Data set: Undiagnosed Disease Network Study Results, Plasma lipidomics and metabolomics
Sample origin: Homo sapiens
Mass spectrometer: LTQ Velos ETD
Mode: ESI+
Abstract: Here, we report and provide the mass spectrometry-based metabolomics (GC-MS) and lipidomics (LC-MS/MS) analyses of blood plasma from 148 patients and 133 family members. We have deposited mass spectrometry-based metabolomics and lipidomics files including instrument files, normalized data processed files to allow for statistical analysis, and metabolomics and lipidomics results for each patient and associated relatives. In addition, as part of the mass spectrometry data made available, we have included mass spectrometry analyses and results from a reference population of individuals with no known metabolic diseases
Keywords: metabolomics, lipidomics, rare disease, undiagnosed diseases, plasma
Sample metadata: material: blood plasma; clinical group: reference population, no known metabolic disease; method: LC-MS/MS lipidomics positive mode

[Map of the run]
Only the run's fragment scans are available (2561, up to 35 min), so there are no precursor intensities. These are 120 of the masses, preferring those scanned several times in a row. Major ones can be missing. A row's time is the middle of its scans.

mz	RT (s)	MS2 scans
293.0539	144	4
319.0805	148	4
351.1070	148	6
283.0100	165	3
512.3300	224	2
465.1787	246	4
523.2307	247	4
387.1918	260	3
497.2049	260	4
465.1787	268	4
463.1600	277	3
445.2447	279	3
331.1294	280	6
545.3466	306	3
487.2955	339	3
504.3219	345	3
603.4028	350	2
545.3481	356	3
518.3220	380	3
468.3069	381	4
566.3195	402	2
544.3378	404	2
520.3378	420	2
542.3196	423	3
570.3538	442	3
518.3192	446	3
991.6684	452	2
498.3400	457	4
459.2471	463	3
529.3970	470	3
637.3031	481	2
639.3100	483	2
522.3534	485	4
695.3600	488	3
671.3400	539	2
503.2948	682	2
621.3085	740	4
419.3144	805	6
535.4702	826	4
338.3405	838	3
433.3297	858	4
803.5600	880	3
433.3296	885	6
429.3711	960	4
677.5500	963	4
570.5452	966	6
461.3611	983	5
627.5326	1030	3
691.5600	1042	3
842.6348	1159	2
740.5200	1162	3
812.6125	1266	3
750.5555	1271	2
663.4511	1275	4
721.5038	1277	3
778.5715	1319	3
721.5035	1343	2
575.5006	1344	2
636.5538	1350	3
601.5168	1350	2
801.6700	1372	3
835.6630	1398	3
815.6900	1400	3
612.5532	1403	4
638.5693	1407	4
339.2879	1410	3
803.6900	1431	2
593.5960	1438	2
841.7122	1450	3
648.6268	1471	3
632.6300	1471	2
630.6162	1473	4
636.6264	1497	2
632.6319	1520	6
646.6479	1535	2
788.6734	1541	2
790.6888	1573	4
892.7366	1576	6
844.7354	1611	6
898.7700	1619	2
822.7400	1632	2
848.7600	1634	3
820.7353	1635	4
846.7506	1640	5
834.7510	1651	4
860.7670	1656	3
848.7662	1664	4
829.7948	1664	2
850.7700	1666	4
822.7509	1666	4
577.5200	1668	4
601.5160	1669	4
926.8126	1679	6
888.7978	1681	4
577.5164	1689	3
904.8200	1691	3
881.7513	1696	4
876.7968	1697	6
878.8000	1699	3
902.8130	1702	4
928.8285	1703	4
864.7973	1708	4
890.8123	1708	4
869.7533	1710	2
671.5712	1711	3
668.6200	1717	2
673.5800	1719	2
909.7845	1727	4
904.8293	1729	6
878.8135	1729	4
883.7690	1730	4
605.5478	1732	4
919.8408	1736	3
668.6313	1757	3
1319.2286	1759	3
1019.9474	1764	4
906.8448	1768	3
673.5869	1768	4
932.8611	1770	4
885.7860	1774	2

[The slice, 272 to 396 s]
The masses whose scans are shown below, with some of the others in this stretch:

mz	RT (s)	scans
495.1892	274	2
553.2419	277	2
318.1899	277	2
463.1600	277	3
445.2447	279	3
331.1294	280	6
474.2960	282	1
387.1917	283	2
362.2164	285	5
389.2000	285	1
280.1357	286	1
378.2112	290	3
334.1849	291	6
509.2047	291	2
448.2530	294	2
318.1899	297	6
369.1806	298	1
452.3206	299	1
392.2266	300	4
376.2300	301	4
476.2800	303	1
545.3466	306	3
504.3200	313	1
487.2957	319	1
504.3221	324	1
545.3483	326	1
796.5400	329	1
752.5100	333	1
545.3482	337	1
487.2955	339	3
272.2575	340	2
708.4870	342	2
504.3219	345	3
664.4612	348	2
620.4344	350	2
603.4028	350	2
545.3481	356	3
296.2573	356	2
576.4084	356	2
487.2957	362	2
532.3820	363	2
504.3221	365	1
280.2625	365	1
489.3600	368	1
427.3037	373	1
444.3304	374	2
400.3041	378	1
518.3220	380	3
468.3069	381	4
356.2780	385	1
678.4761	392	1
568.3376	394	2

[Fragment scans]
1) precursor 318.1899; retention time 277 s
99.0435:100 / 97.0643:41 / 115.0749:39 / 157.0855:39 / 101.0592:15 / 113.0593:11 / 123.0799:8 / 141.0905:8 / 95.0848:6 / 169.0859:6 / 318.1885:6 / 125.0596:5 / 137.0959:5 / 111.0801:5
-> Fragment formulas: 157.0855 C8H13O3+, 115.0749 C6H11O2+, 113.0593 C6H9O2+, 101.0592 C5H9O2+, 99.0435 C5H7O2+, 97.0643 C6H9O+. Ion C15H28NO6+, likely [M+NH4]+ of C15H24O6; structure open.
Ranked candidates for C15H24O6 [M+NH4]+:
- CC=COC1C(C2COC(C)(C)O2)OC2OC(C)(C)OC21, p=11%
- not listed, p=89%

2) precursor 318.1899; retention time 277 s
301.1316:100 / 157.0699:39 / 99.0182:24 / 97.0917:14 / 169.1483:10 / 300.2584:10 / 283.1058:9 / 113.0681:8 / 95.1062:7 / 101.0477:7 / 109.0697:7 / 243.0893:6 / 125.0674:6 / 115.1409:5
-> Composition C15H28NO6+; not identified further. This scan alone may not settle the call. Much of the strong signal is not assigned to this ion.

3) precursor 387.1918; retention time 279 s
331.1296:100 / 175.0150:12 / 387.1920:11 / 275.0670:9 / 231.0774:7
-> Neutral losses: C4H8 to 331.1296. Tentative composition C22H23N6O+. Possibly formed in the source.

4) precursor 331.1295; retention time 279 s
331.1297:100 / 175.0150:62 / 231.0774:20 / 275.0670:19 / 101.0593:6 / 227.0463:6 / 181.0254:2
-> Neutral losses: C4H8 to 275.0670. Peaks explained: 275.0670 C11H16O6P+, 231.0774 C10H16O4P+, 175.0150 C6H8O4P+, 101.0593 C5H9O2+. Tentative composition C15H24O6P+.
Ranked candidates for C15H23O6P [M+H]+:
- CCCCOP(=O)(OCC1(CO)COC1)Oc1ccccc1 (in silico), p=15%
- not listed, p=85%

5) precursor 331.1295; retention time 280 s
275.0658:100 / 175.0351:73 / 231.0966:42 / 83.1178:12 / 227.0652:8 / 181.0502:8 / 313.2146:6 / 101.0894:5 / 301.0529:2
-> Tentative composition C18H15N6O+. Possibly formed in the source.

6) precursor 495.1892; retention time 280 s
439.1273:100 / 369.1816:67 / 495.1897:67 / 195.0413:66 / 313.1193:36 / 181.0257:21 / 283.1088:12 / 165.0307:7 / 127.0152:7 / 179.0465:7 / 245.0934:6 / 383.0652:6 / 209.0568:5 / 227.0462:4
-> Neutral losses: C4H8 to 439.1273. Tentative formulas, best first: C21H37O9P2+ 0.83. If right, neutral C21H36O9P2, [M+H]+. If C21H37O9P2+: fragment formulas: 439.1273 C17H29O9P2+, 369.1816 C19H30O5P+.

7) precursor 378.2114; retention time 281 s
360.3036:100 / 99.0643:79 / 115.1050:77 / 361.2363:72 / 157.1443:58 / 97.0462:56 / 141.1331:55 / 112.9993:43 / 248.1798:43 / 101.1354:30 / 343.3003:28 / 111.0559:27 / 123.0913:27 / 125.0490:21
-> Tentative composition C17H32NO8+. This scan alone may not settle the call. Much of the strong signal is not assigned to this ion.

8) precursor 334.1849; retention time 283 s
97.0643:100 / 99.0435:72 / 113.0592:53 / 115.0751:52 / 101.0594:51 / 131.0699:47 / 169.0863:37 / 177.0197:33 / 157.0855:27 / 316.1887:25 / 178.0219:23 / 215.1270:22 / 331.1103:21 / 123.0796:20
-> Ion C15H28NO7+, likely [M+NH4]+ of C15H24O7; structure open. This scan alone may not settle the call.

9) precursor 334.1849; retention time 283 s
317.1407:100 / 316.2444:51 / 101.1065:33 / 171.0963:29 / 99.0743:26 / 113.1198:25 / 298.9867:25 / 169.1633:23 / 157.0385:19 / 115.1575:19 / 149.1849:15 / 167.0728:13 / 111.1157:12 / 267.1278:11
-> Composition C15H28NO7+; not identified further. This scan alone may not settle the call. Much of the strong signal is not assigned to this ion.

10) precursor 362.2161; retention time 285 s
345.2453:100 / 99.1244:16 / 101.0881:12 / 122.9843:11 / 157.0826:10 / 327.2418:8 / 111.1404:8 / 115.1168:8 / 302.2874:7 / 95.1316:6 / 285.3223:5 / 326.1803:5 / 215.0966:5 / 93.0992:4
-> Composition C17H32NO7+; not identified further. This scan alone may not settle the call. Much of the strong signal is not assigned to this ion.

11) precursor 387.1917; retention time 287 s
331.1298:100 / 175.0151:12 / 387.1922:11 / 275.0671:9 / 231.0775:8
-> Neutral losses: C4H8 to 331.1298. Tentative formulas, best first: C19H32O6P+ 0.56; C24H28NaO3+ 0.08. If C19H32O6P+: peaks explained: 331.1298 C15H24O6P+, 275.0671 C11H16O6P+, 231.0775 C10H16O4P+, 175.0151 C6H8O4P+.

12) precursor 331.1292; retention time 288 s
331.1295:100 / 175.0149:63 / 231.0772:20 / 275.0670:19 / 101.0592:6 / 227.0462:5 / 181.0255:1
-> Neutral losses: C4H8 to 275.0670. Fragments: 275.0670 C11H16O6P+, 231.0772 C10H16O4P+, 175.0149 C6H8O4P+, 101.0592 C5H9O2+. Tentative composition C15H24O6P+.
Ranked candidates for C15H23O6P [M+H]+:
- CCCCOP(=O)(OCC1(CO)COC1)Oc1ccccc1 (in silico), p=15%
- not listed, p=85%

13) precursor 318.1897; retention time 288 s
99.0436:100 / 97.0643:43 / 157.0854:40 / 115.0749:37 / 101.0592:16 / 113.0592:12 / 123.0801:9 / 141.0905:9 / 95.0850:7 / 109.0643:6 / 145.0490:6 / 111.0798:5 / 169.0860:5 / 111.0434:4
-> Peaks explained: 157.0854 C8H13O3+, 99.0436 C5H7O2+, 97.0643 C6H9O+. Ion C15H28NO6+, likely [M+NH4]+ of C15H24O6; structure open.
Ranked candidates for C15H24O6 [M+NH4]+:
- CC=COC1C(C2COC(C)(C)O2)OC2OC(C)(C)OC21, p=11%
- not listed, p=89%

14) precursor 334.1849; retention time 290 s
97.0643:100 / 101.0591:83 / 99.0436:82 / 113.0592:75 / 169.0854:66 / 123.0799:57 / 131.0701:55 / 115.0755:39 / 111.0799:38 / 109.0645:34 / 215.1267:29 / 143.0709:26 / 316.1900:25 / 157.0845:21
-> Ion C15H28NO7+, likely [M+NH4]+ of C15H24O7; structure open. This scan alone may not settle the call.

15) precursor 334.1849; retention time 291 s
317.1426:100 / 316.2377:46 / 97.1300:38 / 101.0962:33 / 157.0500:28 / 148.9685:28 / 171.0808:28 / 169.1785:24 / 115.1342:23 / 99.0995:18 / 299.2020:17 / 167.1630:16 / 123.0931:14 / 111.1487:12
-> Composition C15H28NO7+; not identified further. This scan alone may not settle the call. Much of the strong signal is not assigned to this ion.

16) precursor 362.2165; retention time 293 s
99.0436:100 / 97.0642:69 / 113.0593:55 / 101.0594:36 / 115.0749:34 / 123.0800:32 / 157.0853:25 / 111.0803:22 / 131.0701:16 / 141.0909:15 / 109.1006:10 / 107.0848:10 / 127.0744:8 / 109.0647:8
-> Ion C17H32NO7+, likely [M+NH4]+ of C17H28O7; structure open.

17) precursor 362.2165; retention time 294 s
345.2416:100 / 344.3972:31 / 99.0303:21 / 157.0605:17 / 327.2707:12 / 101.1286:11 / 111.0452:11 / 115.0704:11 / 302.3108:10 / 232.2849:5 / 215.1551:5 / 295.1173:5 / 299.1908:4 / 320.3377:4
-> Composition C17H32NO7+; not identified further. This scan alone may not settle the call. Much of the strong signal is not assigned to this ion.

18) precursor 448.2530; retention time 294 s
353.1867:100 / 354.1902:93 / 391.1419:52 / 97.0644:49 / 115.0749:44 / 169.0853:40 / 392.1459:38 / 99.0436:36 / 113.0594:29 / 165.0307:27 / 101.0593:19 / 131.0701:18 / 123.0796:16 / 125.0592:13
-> Small ions: 115.0749 C6H11O2+, 113.0594 C6H9O2+, 101.0593 C5H9O2+, 99.0436 C5H7O2+, 97.0644 C6H9O+.

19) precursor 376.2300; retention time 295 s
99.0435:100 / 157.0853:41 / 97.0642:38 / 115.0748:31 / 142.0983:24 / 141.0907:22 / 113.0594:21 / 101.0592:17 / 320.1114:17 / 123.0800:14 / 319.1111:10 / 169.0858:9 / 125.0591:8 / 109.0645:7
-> Assigned ions: 157.0853 C8H13O3+, 99.0435 C5H7O2+. Ion C18H34NO7+, likely [M+NH4]+ of C18H30O7; structure open.

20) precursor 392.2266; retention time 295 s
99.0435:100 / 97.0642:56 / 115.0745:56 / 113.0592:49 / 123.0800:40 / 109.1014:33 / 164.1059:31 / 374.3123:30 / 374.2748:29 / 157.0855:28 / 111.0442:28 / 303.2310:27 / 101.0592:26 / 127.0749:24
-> Fragments: 99.0435 C5H7O2+, 97.0642 C6H9O+. Tentative composition C18H34NO8+.

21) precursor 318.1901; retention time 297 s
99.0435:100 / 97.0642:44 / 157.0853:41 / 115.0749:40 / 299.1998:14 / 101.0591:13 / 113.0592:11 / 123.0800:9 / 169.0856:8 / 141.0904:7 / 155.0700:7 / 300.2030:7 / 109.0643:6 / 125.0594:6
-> Assigned product ions: 157.0853 C8H13O3+, 115.0749 C6H11O2+, 113.0592 C6H9O2+, 101.0591 C5H9O2+, 99.0435 C5H7O2+, 97.0642 C6H9O+. Ion C15H28NO6+, likely [M+NH4]+ of C15H24O6; structure open.
Ranked candidates for C15H24O6 [M+NH4]+:
- CC=COC1C(C2COC(C)(C)O2)OC2OC(C)(C)OC21, p=11%
- not listed, p=89%

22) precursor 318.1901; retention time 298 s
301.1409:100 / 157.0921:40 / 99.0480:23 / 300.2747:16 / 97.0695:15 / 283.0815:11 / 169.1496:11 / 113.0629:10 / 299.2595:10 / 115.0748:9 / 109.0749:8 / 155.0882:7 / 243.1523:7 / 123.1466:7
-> Composition C15H28NO6+; not identified further. This scan alone may not settle the call. Much of the strong signal is not assigned to this ion.

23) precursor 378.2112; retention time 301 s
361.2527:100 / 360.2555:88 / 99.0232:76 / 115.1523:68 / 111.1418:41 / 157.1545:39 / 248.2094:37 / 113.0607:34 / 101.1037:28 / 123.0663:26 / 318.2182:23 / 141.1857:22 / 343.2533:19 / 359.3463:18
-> Tentative composition C17H32NO8+. This scan alone may not settle the call. Much of the strong signal is not assigned to this ion.

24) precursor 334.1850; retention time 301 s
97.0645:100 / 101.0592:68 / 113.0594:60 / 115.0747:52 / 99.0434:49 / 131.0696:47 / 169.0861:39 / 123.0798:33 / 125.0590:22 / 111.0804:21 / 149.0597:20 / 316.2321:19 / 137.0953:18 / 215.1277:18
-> Ion C15H28NO7+, likely [M+NH4]+ of C15H24O7; structure open. This scan alone may not settle the call.

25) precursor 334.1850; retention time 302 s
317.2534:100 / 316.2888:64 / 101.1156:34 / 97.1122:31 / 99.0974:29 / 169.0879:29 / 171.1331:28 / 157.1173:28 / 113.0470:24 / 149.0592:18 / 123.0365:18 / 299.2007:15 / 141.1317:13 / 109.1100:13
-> Composition C15H28NO7+; not identified further. This scan alone may not settle the call. Much of the strong signal is not assigned to this ion.

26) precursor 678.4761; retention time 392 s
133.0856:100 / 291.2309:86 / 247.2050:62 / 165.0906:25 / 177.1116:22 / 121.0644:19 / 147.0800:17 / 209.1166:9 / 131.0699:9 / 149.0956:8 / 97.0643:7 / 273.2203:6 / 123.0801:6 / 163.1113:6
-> Fragments: 291.2309 C19H31O2+, 133.0856 C6H13O3+. Tentatively CCCCCCCCCc1ccc(OCCOCCOCCOCCOCCOCCOCCOCCOCCOCCO)cc1 or a related isomer (C35H64O11, [M+NH4]+). Class: Phenol ethers.
Ranked candidates for C35H64O11 [M+NH4]+:
- CCCCCCCCCc1ccc(OCCOCCOCCOCCOCCOCCOCCOCCOCCOCCO)cc1, p=34%
- CC(C)CC(C)CC(C)c1ccc(OCCOCCOCCOCCOCCOCCOCCOCCOCCOCCO)cc1, p=6%
- CCC(C)CCC(CC)c1ccc(OCCOCCOCCOCCOCCOCCOCCOCCOCCOCCO)cc1, p=6%
- CCCCCCC(C)(C)c1ccc(OCCOCCOCCOCCOCCOCCOCCOCCOCCOCCO)cc1, p=4%
- CC(C)CCCCCCc1ccc(OCCOCCOCCOCCOCCOCCOCCOCCOCCOCCO)cc1, p=3%
- not listed, p=47%

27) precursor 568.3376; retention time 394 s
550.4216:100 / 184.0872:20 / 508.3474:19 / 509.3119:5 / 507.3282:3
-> Composition C30H51NO7P+; not identified further. This scan alone may not settle the call. Much of the strong signal is not assigned to this ion.

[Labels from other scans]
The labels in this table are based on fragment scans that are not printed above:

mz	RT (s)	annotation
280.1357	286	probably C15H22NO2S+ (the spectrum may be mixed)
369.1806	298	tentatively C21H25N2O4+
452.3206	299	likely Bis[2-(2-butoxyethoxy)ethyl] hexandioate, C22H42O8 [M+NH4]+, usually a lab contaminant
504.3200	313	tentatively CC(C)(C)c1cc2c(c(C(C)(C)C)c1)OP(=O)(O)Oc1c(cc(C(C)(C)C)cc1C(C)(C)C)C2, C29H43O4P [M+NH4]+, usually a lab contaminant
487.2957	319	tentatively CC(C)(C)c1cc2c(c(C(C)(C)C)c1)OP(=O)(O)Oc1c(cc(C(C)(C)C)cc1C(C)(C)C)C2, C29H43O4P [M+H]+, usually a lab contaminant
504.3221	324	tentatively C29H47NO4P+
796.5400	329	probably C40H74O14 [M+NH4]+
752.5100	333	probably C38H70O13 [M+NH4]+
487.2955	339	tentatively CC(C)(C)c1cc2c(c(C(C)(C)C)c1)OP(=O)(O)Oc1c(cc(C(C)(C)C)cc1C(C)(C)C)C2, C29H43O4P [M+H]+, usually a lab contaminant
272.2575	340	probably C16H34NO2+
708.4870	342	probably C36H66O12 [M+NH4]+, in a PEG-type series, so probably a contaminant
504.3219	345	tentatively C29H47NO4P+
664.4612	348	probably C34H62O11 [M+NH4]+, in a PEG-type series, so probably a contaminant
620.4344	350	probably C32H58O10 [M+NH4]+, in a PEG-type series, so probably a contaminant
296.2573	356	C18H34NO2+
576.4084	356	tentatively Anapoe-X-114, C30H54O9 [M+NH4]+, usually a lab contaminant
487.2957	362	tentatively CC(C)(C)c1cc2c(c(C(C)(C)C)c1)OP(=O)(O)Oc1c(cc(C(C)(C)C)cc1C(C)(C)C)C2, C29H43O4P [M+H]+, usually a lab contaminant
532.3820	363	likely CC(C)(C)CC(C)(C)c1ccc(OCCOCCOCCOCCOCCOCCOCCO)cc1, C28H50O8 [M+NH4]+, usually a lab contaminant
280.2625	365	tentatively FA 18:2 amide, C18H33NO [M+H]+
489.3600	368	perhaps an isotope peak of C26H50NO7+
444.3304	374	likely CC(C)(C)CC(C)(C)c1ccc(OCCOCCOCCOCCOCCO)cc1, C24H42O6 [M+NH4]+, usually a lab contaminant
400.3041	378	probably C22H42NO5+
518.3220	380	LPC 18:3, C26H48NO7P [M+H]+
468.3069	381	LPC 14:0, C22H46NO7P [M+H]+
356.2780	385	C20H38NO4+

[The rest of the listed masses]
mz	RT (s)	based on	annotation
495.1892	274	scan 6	no label
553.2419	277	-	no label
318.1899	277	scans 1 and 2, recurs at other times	probably C15H24O6 [M+NH4]+ (perhaps background, or a peak's tail)
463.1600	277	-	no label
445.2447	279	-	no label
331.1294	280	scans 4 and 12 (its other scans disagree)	tentatively C15H24O6P+
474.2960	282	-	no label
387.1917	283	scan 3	tentatively C22H23N6O+
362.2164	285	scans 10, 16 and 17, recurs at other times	probably C17H28O7 [M+NH4]+ (perhaps background, or a peak's tail)
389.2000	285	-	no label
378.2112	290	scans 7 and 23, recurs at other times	tentatively C17H32NO8+ (the spectrum may be mixed) (perhaps background, or a peak's tail)
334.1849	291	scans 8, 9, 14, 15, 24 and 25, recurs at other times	probably C15H24O7 [M+NH4]+ (perhaps background, or a peak's tail)
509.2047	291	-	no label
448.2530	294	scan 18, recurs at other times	no label (perhaps background, or a peak's tail)
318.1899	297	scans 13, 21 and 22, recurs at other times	probably C15H24O6 [M+NH4]+ (perhaps background, or a peak's tail)
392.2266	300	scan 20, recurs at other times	tentatively C18H34NO8+ (perhaps background, or a peak's tail)
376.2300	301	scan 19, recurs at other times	probably C18H30O7 [M+NH4]+ (perhaps background, or a peak's tail)
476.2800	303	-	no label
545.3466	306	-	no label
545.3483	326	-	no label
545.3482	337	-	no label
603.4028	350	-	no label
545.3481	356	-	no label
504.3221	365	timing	probably [M+NH4]+ of the molecule that gives 487.2957 (C29H43O4P), usually a lab contaminant
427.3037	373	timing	probably [M+H]+ of the molecule that gives 444.3304 (likely CC(C)(C)CC(C)(C)c1ccc(OCCOCCOCCOCCOCCO)cc1), usually a lab contaminant
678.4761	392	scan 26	tentatively CCCCCCCCCc1ccc(OCCOCCOCCOCCOCCOCCOCCOCCOCCOCCO)cc1 or an isomer, C35H64O11 [M+NH4]+, usually a lab contaminant
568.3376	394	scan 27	probably C30H51NO7P+ (the spectrum may be mixed)

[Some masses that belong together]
- At 362 s, 2 masses probably come from one molecule, tentatively CC(C)(C)c1cc2c(c(C(C)(C)C)c1)OP(=O)(O)Oc1c(cc(C(C)(C)C)cc1C(C)(C)C)C2 (C29H43O4P), usually a lab contaminant: 487.2957 [M+H]+ and 504.3221 [M+NH4]+.
- At 374 s, 2 masses probably come from one molecule, likely CC(C)(C)CC(C)(C)c1ccc(OCCOCCOCCOCCOCCO)cc1 (C24H42O6), usually a lab contaminant: 444.3304 [M+NH4]+ and 427.3037 [M+H]+.